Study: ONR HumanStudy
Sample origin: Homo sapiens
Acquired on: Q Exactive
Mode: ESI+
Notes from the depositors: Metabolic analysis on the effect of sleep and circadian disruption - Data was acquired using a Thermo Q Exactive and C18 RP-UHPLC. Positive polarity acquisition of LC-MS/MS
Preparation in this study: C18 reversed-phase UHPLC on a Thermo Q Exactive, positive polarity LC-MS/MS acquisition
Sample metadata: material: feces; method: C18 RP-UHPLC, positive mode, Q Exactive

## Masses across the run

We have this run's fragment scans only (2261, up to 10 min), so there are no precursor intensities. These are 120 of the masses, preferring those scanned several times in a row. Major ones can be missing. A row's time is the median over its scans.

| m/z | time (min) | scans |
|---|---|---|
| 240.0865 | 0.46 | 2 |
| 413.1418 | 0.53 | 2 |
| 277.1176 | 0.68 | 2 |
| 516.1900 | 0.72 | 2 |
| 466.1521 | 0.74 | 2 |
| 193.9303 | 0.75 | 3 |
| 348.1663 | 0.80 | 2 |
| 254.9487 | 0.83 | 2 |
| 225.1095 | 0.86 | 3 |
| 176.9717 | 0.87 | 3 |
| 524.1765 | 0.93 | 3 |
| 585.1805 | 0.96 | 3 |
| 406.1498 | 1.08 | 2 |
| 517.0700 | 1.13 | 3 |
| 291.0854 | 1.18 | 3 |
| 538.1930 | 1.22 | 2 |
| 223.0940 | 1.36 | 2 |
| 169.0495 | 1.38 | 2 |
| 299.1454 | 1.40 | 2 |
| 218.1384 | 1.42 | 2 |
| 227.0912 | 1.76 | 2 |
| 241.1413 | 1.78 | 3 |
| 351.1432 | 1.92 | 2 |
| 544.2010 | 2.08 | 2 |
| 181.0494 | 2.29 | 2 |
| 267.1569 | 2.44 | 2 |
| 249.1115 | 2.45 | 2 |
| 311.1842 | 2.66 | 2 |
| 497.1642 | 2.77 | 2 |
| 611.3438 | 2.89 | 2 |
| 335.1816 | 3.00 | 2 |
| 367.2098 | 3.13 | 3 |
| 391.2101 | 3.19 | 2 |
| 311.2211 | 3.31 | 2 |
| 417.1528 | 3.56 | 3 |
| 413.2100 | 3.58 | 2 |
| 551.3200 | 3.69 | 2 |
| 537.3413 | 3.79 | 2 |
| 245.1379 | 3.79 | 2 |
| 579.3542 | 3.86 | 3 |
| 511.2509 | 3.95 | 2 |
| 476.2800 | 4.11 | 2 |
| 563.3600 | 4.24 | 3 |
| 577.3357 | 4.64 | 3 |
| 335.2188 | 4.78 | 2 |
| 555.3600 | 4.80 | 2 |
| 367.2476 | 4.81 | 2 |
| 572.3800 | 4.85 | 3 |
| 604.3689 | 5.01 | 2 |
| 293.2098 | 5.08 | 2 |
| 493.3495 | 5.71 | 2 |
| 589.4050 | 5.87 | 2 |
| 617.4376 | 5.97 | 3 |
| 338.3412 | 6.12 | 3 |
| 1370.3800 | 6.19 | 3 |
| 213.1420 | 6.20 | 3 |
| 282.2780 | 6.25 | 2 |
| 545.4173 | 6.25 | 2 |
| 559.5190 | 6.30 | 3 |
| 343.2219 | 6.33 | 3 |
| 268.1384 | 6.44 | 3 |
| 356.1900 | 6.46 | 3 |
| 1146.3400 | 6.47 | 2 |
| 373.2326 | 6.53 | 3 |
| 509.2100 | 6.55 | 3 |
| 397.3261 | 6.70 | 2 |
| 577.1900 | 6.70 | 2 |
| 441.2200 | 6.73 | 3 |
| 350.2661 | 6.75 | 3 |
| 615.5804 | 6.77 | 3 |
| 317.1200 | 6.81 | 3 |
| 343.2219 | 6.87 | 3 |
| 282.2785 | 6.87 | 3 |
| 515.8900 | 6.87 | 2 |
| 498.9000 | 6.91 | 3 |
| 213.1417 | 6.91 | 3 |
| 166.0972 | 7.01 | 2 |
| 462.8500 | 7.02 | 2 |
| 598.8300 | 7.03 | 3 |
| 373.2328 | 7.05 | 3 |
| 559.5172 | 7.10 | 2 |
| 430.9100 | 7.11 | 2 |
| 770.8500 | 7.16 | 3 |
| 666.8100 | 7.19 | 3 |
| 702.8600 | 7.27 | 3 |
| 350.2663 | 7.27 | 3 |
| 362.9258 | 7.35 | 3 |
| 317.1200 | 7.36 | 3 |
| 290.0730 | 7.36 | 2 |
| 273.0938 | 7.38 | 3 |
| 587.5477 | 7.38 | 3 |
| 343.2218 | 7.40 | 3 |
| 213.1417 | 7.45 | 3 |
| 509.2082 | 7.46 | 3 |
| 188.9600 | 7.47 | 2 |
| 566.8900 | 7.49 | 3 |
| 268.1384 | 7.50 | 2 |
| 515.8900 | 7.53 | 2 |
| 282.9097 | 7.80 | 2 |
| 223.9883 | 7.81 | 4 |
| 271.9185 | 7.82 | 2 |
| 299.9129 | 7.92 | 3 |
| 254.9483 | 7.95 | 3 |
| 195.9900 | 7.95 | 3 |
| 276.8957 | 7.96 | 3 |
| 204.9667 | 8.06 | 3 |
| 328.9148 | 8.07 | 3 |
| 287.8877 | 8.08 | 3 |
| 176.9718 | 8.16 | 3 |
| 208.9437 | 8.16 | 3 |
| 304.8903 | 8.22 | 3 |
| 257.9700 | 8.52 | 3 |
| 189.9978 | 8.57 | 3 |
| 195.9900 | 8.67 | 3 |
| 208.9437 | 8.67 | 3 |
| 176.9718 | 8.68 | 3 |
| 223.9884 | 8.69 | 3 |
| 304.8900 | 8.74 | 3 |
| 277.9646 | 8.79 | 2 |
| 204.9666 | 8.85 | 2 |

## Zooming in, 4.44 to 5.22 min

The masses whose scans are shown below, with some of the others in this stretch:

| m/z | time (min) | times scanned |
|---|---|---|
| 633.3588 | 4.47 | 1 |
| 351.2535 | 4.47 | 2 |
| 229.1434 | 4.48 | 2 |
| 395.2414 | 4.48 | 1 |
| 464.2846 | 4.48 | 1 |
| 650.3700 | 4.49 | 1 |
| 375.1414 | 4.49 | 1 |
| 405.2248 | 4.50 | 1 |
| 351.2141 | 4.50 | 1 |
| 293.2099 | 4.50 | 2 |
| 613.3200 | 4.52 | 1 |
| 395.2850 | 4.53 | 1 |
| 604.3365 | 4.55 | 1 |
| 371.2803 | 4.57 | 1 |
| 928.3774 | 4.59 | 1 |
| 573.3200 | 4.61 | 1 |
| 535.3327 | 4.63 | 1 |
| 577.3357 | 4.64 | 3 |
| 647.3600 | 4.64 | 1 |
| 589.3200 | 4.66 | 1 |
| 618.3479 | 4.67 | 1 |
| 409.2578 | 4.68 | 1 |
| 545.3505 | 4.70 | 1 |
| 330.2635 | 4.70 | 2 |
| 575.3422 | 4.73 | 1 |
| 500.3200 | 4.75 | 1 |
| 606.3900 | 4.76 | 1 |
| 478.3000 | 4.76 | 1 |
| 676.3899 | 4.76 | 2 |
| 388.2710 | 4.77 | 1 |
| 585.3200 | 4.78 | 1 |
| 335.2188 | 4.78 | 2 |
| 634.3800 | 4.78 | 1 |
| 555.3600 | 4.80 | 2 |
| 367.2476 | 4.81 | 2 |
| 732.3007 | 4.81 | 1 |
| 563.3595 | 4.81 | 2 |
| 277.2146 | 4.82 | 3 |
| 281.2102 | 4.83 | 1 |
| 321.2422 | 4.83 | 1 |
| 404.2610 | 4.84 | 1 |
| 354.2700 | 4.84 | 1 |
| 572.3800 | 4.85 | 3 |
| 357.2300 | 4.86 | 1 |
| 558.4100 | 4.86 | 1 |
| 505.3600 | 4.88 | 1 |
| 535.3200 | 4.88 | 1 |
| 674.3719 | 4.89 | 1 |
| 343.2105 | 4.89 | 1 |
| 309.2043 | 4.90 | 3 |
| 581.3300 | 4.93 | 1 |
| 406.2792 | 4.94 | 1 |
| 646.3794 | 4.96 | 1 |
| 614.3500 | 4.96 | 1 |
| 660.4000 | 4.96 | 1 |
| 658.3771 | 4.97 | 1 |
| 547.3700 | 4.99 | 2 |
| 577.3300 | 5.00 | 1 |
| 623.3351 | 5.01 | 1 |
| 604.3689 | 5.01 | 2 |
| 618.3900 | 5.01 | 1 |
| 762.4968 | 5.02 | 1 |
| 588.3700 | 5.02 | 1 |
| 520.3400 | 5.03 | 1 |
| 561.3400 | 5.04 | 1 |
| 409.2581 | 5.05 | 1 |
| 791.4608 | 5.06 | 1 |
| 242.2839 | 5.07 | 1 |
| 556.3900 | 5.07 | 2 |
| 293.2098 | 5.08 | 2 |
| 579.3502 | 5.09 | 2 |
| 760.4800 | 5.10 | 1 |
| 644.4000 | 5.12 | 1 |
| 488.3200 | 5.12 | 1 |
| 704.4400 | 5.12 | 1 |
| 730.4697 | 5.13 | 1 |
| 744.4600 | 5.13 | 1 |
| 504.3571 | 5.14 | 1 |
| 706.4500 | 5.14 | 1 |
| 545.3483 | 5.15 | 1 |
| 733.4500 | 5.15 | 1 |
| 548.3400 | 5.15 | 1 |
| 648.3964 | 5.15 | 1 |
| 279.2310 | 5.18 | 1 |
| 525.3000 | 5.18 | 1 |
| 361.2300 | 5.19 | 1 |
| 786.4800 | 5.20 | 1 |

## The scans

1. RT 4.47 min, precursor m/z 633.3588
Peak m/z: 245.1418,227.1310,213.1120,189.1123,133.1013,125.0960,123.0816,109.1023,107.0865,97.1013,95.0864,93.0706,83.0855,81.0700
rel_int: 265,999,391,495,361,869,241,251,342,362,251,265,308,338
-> The ion is C30H53N2O12+. This ion alone may not settle the call. Estimated probability 0.96.
Assigned peaks: 81.0700: C6H9+; 83.0855: C6H11+; 93.0706: C7H9+; 95.0864: C7H11+; 97.1013: C7H13+; 107.0865: C8H11+; 109.1023: C8H13+; 123.0816: C8H11O+; 133.1013: C10H13+; 189.1123: C9H17O4+; 213.1120: C11H17O4+

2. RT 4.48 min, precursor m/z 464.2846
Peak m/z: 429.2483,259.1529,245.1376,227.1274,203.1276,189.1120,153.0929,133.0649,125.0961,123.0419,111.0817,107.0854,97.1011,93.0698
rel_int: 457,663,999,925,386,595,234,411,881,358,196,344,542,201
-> C22H42NO9+; most likely C22H38O9 as [M+NH4]+. No structure assigned. Estimated probability 0.96.
Structure candidates for C22H38O9 [M+NH4]+, most likely first: 0.05 COC(=O)CCCCCCCC(=O)OCC(O)COC(=O)CCCCCCCC(=O)O (in silico); 0.04 COC(=O)CCCCCCCC(=O)OC(CO)COC(=O)CCCCCCCC(=O)O (in silico); 0.04 COC(=O)CCCCCCCC(=O)OCC(CO)OC(=O)CCCCCCCC(=O)O (in silico); 0.87 other
Assigned peaks: 93.0698: C7H9+; 97.1011: C7H13+; 107.0854: C8H11+; 111.0817: C7H11O+; 133.0649: C9H9O+; 189.1120: C9H17O4+; 203.1276: C10H19O4+; 227.1274: C12H19O4+; 245.1376: C12H21O5+; 259.1529: C13H23O5+; 429.2483: C22H37O8+ (loss of H2O + NH3)

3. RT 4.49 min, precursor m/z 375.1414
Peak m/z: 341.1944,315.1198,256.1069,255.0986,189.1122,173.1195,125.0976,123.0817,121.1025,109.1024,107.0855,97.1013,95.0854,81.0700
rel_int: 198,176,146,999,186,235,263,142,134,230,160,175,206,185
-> C18H24NaO7+; most likely C18H24O7 as [M+Na]+. No structure assigned. Estimated probability 0.93.
Assigned peaks: 81.0700: C6H9+; 95.0854: C7H11+; 97.1013: C7H13+; 107.0855: C8H11+; 109.1024: C8H13+; 121.1025: C9H13+; 123.0817: C8H11O+; 189.1122: C9H17O4+; 255.0986: C14H16NaO3+; 315.1198: C16H20NaO5+ (loss of C2H4O2)

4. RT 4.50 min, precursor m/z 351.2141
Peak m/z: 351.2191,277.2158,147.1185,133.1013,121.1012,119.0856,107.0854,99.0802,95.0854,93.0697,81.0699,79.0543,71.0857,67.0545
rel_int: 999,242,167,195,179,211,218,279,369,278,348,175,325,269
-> C20H31O5+ fits the precursor's mass; [M+H]+ of C20H30O5. Structure not assigned.
Assigned peaks: 67.0545: C5H7+; 71.0857: C5H11+; 79.0543: C6H7+; 81.0699: C6H9+; 93.0697: C7H9+; 95.0854: C7H11+; 99.0802: C6H11O+; 107.0854: C8H11+; 119.0856: C9H11+; 121.1012: C9H13+; 133.1013: C10H13+; 277.2158: C18H29O2+ (loss of C2H2O3); 351.2191: precursor

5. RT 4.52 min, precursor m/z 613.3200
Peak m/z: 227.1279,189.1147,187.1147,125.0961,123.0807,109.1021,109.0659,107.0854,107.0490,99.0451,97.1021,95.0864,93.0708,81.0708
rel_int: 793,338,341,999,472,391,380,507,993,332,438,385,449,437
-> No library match. Formula: undetermined. By mass alone: 109.1021 C8H13+, 109.0659 C7H9O+, 107.0854 C8H11+, 99.0451 C5H7O2+, 97.1021 C7H13+, 95.0864 C7H11+, 93.0708 C7H9+, 81.0708 C6H9+.

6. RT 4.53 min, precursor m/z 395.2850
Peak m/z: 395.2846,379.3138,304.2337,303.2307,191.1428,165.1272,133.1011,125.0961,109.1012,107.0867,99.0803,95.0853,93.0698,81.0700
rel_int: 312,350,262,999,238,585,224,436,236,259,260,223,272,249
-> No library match. Formula: undetermined. By mass alone: 133.1011 C10H13+, 109.1012 C8H13+, 107.0867 C8H11+, 95.0853 C7H11+, 93.0698 C7H9+, 81.0700 C6H9+.

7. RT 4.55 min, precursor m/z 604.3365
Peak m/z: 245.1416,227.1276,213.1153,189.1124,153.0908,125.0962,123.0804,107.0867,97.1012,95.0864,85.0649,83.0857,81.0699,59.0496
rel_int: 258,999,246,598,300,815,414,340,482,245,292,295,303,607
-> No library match. Formula: undetermined. By mass alone: 107.0867 C8H11+, 97.1012 C7H13+, 95.0864 C7H11+, 83.0857 C6H11+, 81.0699 C6H9+, 59.0496 C3H7O+.

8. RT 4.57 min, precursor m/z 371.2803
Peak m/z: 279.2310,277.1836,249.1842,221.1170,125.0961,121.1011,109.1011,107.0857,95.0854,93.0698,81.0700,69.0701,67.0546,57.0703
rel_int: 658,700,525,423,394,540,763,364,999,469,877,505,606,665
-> Level 3: related to MG 18:1, with +O -H2 (+13.9793 Da). Ion C21H39O5+, neutral C21H38O5. The link is tentative.
Assigned peaks: 57.0703: C4H9+; 67.0546: C5H7+; 69.0701: C5H9+; 81.0700: C6H9+; 93.0698: C7H9+; 95.0854: C7H11+; 107.0857: C8H11+; 109.1011: C8H13+; 121.1011: C9H13+; 279.2310: C18H31O2+ (loss of C3H8O3)

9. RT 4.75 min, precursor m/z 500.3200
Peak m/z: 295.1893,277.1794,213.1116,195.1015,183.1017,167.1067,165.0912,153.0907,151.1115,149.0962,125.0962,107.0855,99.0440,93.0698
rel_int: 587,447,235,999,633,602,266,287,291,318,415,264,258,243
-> C26H46NO8+; most likely C26H42O8 as [M+NH4]+. No structure assigned. Estimated probability 0.95.
Assigned peaks: 93.0698: C7H9+; 99.0440: C5H7O2+; 107.0855: C8H11+; 149.0962: C10H13O+; 151.1115: C10H15O+; 153.0907: C9H13O2+; 165.0912: C10H13O2+; 167.1067: C10H15O2+; 183.1017: C10H15O3+; 195.1015: C11H15O3+; 213.1116: C11H17O4+; 277.1794: C17H25O3+; 295.1893: C17H27O4+

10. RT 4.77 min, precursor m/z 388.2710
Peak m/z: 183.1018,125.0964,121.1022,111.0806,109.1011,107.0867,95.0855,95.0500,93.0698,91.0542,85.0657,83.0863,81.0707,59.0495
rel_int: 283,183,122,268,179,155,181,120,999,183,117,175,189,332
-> C20H38NO6+; most likely C20H34O6 as [M+NH4]+. No structure assigned. Estimated probability 0.82.
Assigned peaks: 59.0495: C3H7O+; 81.0707: C6H9+; 83.0863: C6H11+; 85.0657: C5H9O+; 91.0542: C7H7+; 93.0698: C7H9+; 95.0500: C6H7O+; 95.0855: C7H11+; 107.0867: C8H11+; 109.1011: C8H13+; 111.0806: C7H11O+; 121.1022: C9H13+; 183.1018: C10H15O3+

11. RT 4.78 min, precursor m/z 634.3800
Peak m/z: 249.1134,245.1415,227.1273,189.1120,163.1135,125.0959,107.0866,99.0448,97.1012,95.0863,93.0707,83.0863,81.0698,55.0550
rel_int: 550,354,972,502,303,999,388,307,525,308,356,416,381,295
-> The ion is C31H56NO12+. Estimated probability 0.93.
Assigned peaks: 55.0550: C4H7+; 81.0698: C6H9+; 83.0863: C6H11+; 93.0707: C7H9+; 95.0863: C7H11+; 97.1012: C7H13+; 99.0448: C5H7O2+; 107.0866: C8H11+; 189.1120: C9H17O4+; 227.1273: C12H19O4+; 249.1134: C14H17O4+

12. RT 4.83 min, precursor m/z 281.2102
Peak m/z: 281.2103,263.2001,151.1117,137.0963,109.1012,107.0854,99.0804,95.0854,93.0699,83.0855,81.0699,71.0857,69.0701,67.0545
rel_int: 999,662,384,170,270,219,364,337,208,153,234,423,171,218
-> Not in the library, but it fragments like FA 18:3;O offset by -14.0157 = -CH2. That gives C17H28O3 ([M+H]+). Probably one CH2 fewer (demethylated form or lower homolog); the site is not known. The scaffold is a hypothesis.
Assigned peaks: 67.0545: C5H7+; 69.0701: C5H9+; 71.0857: C5H11+; 81.0699: C6H9+; 83.0855: C6H11+; 93.0699: C7H9+; 95.0854: C7H11+; 99.0804: C6H11O+; 107.0854: C8H11+; 109.1012: C8H13+; 137.0963: C9H13O+; 151.1117: C10H15O+; 263.2001: C17H27O2+ (loss of H2O); 281.2103: precursor

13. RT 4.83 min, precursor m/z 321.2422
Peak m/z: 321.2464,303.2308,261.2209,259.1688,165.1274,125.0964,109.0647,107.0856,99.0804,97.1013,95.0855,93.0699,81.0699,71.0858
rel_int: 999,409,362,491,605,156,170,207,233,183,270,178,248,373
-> The ion is C20H33O3+. Estimated probability 1.00.
Assigned peaks: 71.0858: C5H11+; 81.0699: C6H9+; 93.0699: C7H9+; 95.0855: C7H11+; 97.1013: C7H13+; 99.0804: C6H11O+; 107.0856: C8H11+; 109.0647: C7H9O+; 165.1274: C11H17O+; 259.1688: C17H23O2+; 261.2209: C18H29O+ (loss of C2H4O2); 303.2308: C20H31O2+ (loss of H2O)

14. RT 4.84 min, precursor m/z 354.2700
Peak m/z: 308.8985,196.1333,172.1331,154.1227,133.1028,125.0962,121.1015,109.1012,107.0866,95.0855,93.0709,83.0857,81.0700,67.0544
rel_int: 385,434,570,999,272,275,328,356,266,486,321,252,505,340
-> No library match. Formula: undetermined. By mass alone: 121.1015 C9H13+, 109.1012 C8H13+, 107.0866 C8H11+, 95.0855 C7H11+, 93.0709 C7H9+, 83.0857 C6H11+, 81.0700 C6H9+, 67.0544 C5H7+.

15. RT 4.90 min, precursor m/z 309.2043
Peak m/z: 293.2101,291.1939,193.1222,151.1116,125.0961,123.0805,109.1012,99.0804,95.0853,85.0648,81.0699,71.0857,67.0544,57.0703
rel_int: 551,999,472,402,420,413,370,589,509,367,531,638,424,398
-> Level 3: related to FA 18:3;O, with +O -H2 (+13.9793 Da). So [M+H]+ of C18H28O4. The scaffold is a hypothesis.
Assigned peaks: 57.0703: C4H9+; 67.0544: C5H7+; 71.0857: C5H11+; 81.0699: C6H9+; 85.0648: C5H9O+; 95.0853: C7H11+; 99.0804: C6H11O+; 109.1012: C8H13+; 123.0805: C8H11O+; 151.1116: C10H15O+; 193.1222: C12H17O2+; 291.1939: C18H27O3+ (loss of H2O)

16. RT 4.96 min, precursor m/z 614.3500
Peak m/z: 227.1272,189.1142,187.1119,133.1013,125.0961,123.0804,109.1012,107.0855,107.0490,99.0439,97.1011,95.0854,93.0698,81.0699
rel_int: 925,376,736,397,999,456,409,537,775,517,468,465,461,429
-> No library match. Formula: undetermined. By mass alone: 133.1013 C10H13+, 109.1012 C8H13+, 107.0855 C8H11+, 97.1011 C7H13+, 95.0854 C7H11+, 93.0698 C7H9+, 81.0699 C6H9+.

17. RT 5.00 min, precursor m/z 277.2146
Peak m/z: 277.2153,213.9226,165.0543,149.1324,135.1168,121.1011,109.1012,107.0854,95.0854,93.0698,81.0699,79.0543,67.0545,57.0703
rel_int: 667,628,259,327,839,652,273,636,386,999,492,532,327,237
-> The ion is C18H29O2+. Estimated probability 1.00.
Assigned peaks: 57.0703: C4H9+; 67.0545: C5H7+; 79.0543: C6H7+; 81.0699: C6H9+; 93.0698: C7H9+; 95.0854: C7H11+; 107.0854: C8H11+; 109.1012: C8H13+; 121.1011: C9H13+; 135.1168: C10H15+; 149.1324: C11H17+; 277.2153: precursor

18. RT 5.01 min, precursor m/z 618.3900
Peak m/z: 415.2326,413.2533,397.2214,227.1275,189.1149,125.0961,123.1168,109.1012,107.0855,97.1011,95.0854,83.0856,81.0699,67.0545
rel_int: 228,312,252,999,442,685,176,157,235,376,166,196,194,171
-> The ion is C31H56NO11+. Estimated probability 0.98.
Assigned peaks: 67.0545: C5H7+; 81.0699: C6H9+; 83.0856: C6H11+; 95.0854: C7H11+; 97.1011: C7H13+; 107.0855: C8H11+; 109.1012: C8H13+; 123.1168: C9H15+; 227.1275: C12H19O4+; 397.2214: C21H33O7+; 413.2533: C22H37O7+; 415.2326: C21H35O8+

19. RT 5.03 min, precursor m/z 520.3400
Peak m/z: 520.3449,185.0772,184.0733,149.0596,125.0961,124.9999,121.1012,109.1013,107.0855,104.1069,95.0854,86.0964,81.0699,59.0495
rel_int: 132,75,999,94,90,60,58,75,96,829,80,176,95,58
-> lysophosphatidylcholine; LPC 18:2; C26H50NO7P; [M+H]+.
Assigned peaks: 59.0495: C3H7O+; 81.0699: C6H9+; 86.0964: C5H12N+; 95.0854: C7H11+; 104.1069: C5H14NO+; 107.0855: C8H11+; 109.1013: C8H13+; 121.1012: C9H13+; 124.9999: C2H6O4P+; 149.0596: C9H9O2+; 184.0733: C5H15NO4P+; 520.3449: precursor

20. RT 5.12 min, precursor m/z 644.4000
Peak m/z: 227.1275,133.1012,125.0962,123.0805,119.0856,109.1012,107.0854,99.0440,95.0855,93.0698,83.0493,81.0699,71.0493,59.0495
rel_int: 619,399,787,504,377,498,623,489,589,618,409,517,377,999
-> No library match. Formula candidates: C33H58NO11+, score 0.12. By mass alone: 133.1012 C10H13+, 119.0856 C9H11+, 109.1012 C8H13+, 107.0854 C8H11+, 95.0855 C7H11+, 93.0698 C7H9+, 81.0699 C6H9+, 59.0495 C3H7O+.

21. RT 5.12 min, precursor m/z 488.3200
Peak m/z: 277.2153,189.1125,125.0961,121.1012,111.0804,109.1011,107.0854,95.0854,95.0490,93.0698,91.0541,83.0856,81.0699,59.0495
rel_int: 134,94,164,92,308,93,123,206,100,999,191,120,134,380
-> Tentative composition C25H46NO8+. This ion alone may not settle the call. Estimated probability 0.56.
Assigned peaks: 59.0495: C3H7O+; 81.0699: C6H9+; 83.0856: C6H11+; 91.0541: C7H7+; 93.0698: C7H9+; 95.0490: C6H7O+; 95.0854: C7H11+; 107.0854: C8H11+; 109.1011: C8H13+; 111.0804: C7H11O+; 121.1012: C9H13+; 189.1125: C9H17O4+; 277.2153: C18H29O2+

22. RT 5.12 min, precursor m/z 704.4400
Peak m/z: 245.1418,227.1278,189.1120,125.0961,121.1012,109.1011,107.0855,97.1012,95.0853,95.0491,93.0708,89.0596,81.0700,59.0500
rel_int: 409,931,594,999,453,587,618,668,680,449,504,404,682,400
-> Tentative composition C32H66NO15+. The call may need more than this one scan. Estimated probability 0.74.
Assigned peaks: 59.0500: C3H7O+; 81.0700: C6H9+; 89.0596: C4H9O2+; 93.0708: C7H9+; 95.0491: C6H7O+; 95.0853: C7H11+; 97.1012: C7H13+; 107.0855: C8H11+; 109.1011: C8H13+; 121.1012: C9H13+; 189.1120: C9H17O4+; 227.1278: C12H19O4+

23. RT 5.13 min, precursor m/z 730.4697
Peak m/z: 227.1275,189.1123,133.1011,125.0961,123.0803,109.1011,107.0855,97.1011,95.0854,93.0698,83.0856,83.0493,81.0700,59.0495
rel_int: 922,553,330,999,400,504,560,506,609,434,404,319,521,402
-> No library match. Formula candidates: C38H68NO12+, score 0.10. By mass alone: 133.1011 C10H13+, 109.1011 C8H13+, 107.0855 C8H11+, 97.1011 C7H13+, 95.0854 C7H11+, 93.0698 C7H9+, 83.0856 C6H11+, 81.0700 C6H9+, 59.0495 C3H7O+.

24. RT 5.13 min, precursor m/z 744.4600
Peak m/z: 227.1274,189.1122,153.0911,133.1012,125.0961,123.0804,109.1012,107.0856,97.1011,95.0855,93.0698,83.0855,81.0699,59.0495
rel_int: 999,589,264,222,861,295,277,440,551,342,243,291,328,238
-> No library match. Formula: undetermined. By mass alone: 133.1012 C10H13+, 109.1012 C8H13+, 107.0856 C8H11+, 97.1011 C7H13+, 95.0855 C7H11+, 93.0698 C7H9+, 83.0855 C6H11+, 81.0699 C6H9+, 59.0495 C3H7O+.

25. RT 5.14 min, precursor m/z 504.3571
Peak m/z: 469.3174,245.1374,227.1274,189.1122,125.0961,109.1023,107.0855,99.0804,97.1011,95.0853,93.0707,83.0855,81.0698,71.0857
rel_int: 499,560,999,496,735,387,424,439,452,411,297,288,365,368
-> Tentative composition C26H50NO8+.
Assigned peaks: 71.0857: C5H11+; 81.0698: C6H9+; 83.0855: C6H11+; 93.0707: C7H9+; 95.0853: C7H11+; 97.1011: C7H13+; 99.0804: C6H11O+; 107.0855: C8H11+; 109.1023: C8H13+; 189.1122: C9H17O4+; 227.1274: C12H19O4+; 245.1374: C12H21O5+; 469.3174: C26H45O7+ (loss of H2O + NH3)

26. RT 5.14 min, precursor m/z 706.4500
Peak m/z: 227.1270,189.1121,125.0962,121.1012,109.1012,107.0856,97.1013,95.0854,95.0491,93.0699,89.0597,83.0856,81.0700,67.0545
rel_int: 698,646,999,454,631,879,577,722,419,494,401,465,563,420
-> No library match. Formula candidates: C39H64NO10+, score 0.14. By mass alone: 121.1012 C9H13+, 109.1012 C8H13+, 107.0856 C8H11+, 97.1013 C7H13+, 95.0854 C7H11+, 93.0699 C7H9+, 89.0597 C4H9O2+, 83.0856 C6H11+, 81.0700 C6H9+, 67.0545 C5H7+. Commonly read as 89.0597 (polyethylene glycol unit), though other structures fit.

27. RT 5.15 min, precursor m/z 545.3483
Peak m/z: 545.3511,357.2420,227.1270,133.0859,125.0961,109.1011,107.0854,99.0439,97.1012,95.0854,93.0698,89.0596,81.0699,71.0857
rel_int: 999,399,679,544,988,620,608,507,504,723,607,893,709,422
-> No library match. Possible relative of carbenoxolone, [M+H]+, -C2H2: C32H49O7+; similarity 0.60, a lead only. Formula candidates: C32H49O7+, score 0.36. By mass alone: 109.1011 C8H13+, 107.0854 C8H11+, 97.1012 C7H13+, 95.0854 C7H11+, 93.0698 C7H9+, 89.0596 C4H9O2+, 81.0699 C6H9+, 71.0857 C5H11+. Commonly read as 89.0596 (polyethylene glycol unit), though other structures fit.

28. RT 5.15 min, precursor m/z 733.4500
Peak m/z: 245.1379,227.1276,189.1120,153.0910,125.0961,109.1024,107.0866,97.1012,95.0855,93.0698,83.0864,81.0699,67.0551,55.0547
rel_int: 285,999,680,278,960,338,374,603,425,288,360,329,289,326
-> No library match. Formula candidates: C41H65O11+, score 0.18. By mass alone: 109.1024 C8H13+, 107.0866 C8H11+, 97.1012 C7H13+, 95.0855 C7H11+, 93.0698 C7H9+, 83.0864 C6H11+, 81.0699 C6H9+, 67.0551 C5H7+, 55.0547 C4H7+.

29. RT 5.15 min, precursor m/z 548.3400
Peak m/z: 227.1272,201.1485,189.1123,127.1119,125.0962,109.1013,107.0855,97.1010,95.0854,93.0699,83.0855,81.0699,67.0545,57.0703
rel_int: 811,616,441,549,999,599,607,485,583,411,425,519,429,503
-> Tentative composition C27H50NO10+. Estimated probability 0.81.
Assigned peaks: 57.0703: C4H9+; 67.0545: C5H7+; 81.0699: C6H9+; 83.0855: C6H11+; 93.0699: C7H9+; 95.0854: C7H11+; 97.1010: C7H13+; 107.0855: C8H11+; 109.1013: C8H13+; 127.1119: C8H15O+; 189.1123: C9H17O4+; 201.1485: C11H21O3+; 227.1272: C12H19O4+

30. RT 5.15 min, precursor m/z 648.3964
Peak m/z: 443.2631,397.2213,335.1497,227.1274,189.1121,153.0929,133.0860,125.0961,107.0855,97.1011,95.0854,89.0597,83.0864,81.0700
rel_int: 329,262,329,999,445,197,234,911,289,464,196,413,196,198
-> C32H58NO12+; most likely C32H54O12 as [M+NH4]+. No structure assigned. This scan alone may not settle the call. Estimated probability 0.85.
Assigned peaks: 81.0700: C6H9+; 83.0864: C6H11+; 89.0597: C4H9O2+; 95.0854: C7H11+; 97.1011: C7H13+; 107.0855: C8H11+; 133.0860: C6H13O3+; 189.1121: C9H17O4+; 227.1274: C12H19O4+; 335.1497: C18H23O6+; 397.2213: C21H33O7+; 443.2631: C23H39O8+

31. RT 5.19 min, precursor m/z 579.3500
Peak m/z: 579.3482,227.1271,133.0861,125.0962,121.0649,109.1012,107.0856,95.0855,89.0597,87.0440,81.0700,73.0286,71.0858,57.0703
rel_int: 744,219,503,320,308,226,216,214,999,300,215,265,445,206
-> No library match. Formula candidates: C32H51O9+, score 0.14. By mass alone: 109.1012 C8H13+, 107.0856 C8H11+, 95.0855 C7H11+, 89.0597 C4H9O2+, 87.0440 C4H7O2+, 81.0700 C6H9+, 73.0286 C3H5O2+, 71.0858 C5H11+, 57.0703 C4H9+. Commonly read as 89.0597 (polyethylene glycol unit), though other structures fit.

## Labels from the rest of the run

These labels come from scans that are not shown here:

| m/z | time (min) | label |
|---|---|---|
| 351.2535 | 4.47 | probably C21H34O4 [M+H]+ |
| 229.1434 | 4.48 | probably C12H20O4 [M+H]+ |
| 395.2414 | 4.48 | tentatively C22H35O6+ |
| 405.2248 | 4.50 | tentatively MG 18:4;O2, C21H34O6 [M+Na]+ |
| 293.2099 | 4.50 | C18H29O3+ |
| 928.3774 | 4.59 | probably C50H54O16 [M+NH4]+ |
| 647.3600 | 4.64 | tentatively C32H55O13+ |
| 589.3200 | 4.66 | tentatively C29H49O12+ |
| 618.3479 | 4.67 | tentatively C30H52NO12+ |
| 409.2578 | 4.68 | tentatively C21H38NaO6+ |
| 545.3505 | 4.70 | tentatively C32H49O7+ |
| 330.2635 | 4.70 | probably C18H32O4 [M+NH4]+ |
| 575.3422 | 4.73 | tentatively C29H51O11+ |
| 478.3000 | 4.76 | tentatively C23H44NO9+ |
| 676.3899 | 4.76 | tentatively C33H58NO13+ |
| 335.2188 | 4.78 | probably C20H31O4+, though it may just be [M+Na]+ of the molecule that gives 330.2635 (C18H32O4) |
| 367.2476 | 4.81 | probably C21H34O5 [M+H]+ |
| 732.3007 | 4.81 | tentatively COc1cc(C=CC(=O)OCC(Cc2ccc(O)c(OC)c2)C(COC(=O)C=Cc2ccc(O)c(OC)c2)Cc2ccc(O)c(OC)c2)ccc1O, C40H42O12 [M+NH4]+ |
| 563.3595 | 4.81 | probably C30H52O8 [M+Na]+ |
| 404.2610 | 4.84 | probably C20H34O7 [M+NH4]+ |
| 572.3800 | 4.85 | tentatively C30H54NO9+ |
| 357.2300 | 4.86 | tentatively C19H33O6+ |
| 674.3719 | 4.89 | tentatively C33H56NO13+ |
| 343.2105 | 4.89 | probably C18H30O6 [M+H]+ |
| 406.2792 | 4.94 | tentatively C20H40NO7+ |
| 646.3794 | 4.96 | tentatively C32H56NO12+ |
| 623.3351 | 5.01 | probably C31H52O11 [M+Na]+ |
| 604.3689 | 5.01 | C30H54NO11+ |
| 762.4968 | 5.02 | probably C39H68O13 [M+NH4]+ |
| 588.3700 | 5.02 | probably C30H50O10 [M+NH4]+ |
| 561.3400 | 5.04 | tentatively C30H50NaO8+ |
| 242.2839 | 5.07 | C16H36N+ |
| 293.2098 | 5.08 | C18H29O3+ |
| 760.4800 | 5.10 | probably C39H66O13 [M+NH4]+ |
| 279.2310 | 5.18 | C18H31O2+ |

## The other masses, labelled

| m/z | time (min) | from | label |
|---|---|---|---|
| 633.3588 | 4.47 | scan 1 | probably C30H53N2O12+ |
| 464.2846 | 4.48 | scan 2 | probably C22H38O9 [M+NH4]+ |
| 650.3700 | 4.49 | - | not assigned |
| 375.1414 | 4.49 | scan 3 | probably C18H24O7 [M+Na]+ |
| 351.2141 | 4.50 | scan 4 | probably C20H30O5 [M+H]+ |
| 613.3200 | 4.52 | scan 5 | not assigned |
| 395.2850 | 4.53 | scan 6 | not assigned |
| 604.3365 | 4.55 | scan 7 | not assigned |
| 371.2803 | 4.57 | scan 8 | C21H39O5+ |
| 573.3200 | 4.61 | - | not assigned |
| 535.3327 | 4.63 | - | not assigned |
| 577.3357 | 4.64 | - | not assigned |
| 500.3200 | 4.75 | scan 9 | probably C26H42O8 [M+NH4]+ |
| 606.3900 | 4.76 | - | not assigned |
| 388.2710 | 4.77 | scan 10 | probably C20H34O6 [M+NH4]+ |
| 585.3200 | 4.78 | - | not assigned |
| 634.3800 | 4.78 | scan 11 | C31H56NO12+ |
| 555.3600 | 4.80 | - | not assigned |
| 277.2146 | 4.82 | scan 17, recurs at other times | C18H29O2+ (perhaps background, or a peak's tail) |
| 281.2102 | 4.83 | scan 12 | probably C17H28O3 [M+H]+ |
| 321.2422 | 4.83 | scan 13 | C20H33O3+ |
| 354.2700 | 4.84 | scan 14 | not assigned |
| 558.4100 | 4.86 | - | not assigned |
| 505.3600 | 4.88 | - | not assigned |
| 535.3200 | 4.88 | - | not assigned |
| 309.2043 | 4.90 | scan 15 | probably C18H28O4 [M+H]+ |
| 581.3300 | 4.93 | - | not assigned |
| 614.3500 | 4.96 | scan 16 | not assigned |
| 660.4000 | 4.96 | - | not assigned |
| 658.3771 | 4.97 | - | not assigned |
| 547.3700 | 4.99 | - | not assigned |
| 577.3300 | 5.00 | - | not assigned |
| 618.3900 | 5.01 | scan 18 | C31H56NO11+ |
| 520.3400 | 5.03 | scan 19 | LPC 18:2, C26H50NO7P [M+H]+ |
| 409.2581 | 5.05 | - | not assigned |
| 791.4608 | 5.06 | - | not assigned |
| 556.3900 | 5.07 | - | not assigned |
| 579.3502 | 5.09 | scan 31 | not assigned |
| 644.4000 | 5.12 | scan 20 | not assigned |
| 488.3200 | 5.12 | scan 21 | tentatively C25H46NO8+ |
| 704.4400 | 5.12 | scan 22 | tentatively C32H66NO15+ |
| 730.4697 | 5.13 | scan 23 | not assigned |
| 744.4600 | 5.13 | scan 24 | not assigned |
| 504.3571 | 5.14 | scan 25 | tentatively C26H50NO8+ |
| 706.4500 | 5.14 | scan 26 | not assigned |
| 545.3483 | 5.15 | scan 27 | not assigned |
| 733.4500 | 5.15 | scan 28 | not assigned |
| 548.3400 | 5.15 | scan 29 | tentatively C27H50NO10+ |
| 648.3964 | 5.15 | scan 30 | probably C32H54O12 [M+NH4]+ |
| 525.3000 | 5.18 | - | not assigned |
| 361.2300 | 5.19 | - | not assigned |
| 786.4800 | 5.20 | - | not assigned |